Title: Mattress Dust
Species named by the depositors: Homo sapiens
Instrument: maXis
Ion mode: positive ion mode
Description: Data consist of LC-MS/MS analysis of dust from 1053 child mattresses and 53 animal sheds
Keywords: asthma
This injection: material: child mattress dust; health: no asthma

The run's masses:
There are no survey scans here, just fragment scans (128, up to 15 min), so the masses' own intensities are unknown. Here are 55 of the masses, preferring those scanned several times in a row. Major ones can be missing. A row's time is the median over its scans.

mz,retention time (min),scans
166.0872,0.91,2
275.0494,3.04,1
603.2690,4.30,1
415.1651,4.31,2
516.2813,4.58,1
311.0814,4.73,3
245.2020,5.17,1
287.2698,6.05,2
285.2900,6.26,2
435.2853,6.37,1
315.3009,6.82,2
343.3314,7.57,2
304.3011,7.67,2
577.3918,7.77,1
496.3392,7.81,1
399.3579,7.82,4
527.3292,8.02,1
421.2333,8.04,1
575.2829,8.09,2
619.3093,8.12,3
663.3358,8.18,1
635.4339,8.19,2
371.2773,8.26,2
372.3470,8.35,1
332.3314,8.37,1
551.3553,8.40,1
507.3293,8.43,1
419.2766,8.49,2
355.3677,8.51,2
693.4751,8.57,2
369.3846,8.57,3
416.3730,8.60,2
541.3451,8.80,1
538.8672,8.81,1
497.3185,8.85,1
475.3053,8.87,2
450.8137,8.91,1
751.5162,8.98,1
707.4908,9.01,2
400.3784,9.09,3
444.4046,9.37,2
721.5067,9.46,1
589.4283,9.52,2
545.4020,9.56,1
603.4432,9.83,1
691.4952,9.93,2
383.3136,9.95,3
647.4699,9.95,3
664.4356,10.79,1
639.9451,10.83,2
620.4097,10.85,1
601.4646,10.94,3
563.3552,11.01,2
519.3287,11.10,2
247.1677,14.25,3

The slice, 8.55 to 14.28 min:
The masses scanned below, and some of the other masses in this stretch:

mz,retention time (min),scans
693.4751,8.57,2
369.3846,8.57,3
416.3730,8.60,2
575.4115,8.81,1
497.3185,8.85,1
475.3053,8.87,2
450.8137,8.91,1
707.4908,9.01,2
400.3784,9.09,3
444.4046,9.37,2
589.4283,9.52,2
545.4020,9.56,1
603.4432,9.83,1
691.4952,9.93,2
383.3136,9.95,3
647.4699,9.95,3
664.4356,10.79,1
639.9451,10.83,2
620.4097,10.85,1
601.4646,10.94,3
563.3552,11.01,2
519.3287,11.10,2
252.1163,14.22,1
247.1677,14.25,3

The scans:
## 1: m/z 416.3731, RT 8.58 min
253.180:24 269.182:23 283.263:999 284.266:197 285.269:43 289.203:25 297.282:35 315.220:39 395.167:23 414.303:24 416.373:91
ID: Best ion formula, uncertain: C24H50NO4+.
Assigned peaks:
- 283.263 C18H35O2+ loss of C6H15NO2
- 416.373 precursor

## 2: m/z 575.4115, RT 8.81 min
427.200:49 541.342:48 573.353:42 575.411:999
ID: Composition C29H60NaO9+; not identified further. Another ion of the same compound would help confirm this.

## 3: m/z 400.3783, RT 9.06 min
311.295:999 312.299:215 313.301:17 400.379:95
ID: Tentatively 2-hydroxyethyl-dimethyl-(2-octadecanoyloxyethyl)azanium, CCCCCCCCCCCCCCCCCC(=O)OCC[N+](C)(C)CCO or a related isomer (C24H50NO3, [M]+).
Assigned peaks:
- 311.295 C20H39O2+ loss of C4H11NO
- 400.379 precursor

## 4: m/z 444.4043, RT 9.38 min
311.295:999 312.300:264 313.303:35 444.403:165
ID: Best ion formula, uncertain: C26H54NO4+.
Assigned peaks:
- 311.295 C20H39O2+ loss of C6H15NO2
- 444.403 precursor
Ranked candidates for C26H54NO4 [M]+:
- CCCCCCCCCCCCCCCCCC(=O)OCC[N+](C)(C)CCOCCO (in silico) 0.11
- none of these 0.89

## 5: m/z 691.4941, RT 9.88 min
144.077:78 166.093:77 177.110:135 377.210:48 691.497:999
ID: Likely formula C35H72O11 ([M+Na]+, ion C35H72NaO11+). A better scan would help confirm this.
Assigned peaks:
- 177.110 C8H17O4+
- 691.497 precursor
Ranked candidates for C35H72O11 [M+Na]+:
- CCCCCCCCCCCCCCCOCCOCCOCCOCCOCCOCCOCCOCCOCCOCCO 0.32
- CCCCCCCCCCCCCOCCOCCOCCOCCOCCOCCOCCOCCOCCOCCOCC 0.06
- CCCCCCCCCCCCOCC(C)OCC(C)OCC(C)OCCOCCOCCOCCOCCOCCOCCO 0.03
- none of these 0.59

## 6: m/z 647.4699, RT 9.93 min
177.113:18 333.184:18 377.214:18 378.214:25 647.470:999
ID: Best ion formula, uncertain: C33H68NaO10+. A better scan would help confirm this.

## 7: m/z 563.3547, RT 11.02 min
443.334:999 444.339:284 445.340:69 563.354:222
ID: Best ion formula, uncertain: C30H52NaO8+.
Ranked candidates for C30H52O8 [M+Na]+:
- CCCCCCCCCCCCCOCCOCCOCCOCCOCCOC(=O)c1ccccc1O (in silico) 0.14
- none of these 0.86

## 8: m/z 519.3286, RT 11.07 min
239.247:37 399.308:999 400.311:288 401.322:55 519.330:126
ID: Best ion formula, uncertain: C28H48NaO7+. A better scan would help confirm this.
Assigned peaks:
- 401.322 C23H45O5+ loss of C5H3NaO2
- 519.330 precursor

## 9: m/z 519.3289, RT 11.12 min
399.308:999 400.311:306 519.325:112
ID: Likely formula C28H48O7 ([M+Na]+, ion C28H48NaO7+).
Ranked candidates for C28H48O7 [M+Na]+:
- CCCCCCCCCCCCCOCCOCCOCCOCCOC(=O)c1ccccc1O (in silico) 0.12
- none of these 0.88

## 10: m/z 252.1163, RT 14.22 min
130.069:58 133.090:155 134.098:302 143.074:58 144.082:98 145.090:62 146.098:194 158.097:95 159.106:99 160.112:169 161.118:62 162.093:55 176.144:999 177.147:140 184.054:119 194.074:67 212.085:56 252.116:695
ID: Precursor loses C5H8 to 184.054. Tentative formulas, best first: C12H18N3OS+ 0.41. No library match.

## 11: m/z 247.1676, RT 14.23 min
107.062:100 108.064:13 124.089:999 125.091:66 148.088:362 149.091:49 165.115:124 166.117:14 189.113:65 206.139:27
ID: Best ion formula, uncertain: C12H19N6+.
Assigned peaks:
- 107.062 C6H7N2+ loss of C6H12N4
- 124.089 C6H10N3+ loss of C6H9N3
- 148.088 C8H10N3+ loss of C4H9N3
- 165.115 C8H13N4+ loss of C4H6N2
- 189.113 C10H13N4+ loss of C2H6N2

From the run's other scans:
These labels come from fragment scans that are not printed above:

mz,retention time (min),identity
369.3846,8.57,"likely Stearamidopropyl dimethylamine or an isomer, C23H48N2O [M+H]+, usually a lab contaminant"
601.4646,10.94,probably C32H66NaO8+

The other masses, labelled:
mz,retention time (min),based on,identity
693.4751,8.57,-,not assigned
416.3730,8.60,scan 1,tentatively C24H50NO4+
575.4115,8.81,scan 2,probably C29H60NaO9+
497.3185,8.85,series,"likely a PEG-type polymer or detergent, one of a series with steps of C2H4O"
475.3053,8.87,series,"likely a PEG-type polymer or detergent, one of a series with steps of C2H4O"
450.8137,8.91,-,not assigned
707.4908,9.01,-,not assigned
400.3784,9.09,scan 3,"tentatively 2-hydroxyethyl-dimethyl-(2-octadecanoyloxyethyl)azanium or an isomer, C24H50NO3 [M]+, usually a lab contaminant"
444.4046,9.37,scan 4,tentatively C26H54NO4+
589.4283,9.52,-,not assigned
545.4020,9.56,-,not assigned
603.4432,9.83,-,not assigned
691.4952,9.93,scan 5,probably C35H72O11 [M+Na]+
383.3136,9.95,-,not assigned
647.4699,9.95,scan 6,tentatively C33H68NaO10+
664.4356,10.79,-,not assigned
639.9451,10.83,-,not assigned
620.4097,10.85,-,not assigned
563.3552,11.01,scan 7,tentatively C30H52NaO8+
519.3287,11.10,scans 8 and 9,probably C28H48O7 [M+Na]+
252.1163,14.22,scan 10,not assigned
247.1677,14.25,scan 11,tentatively C12H19N6+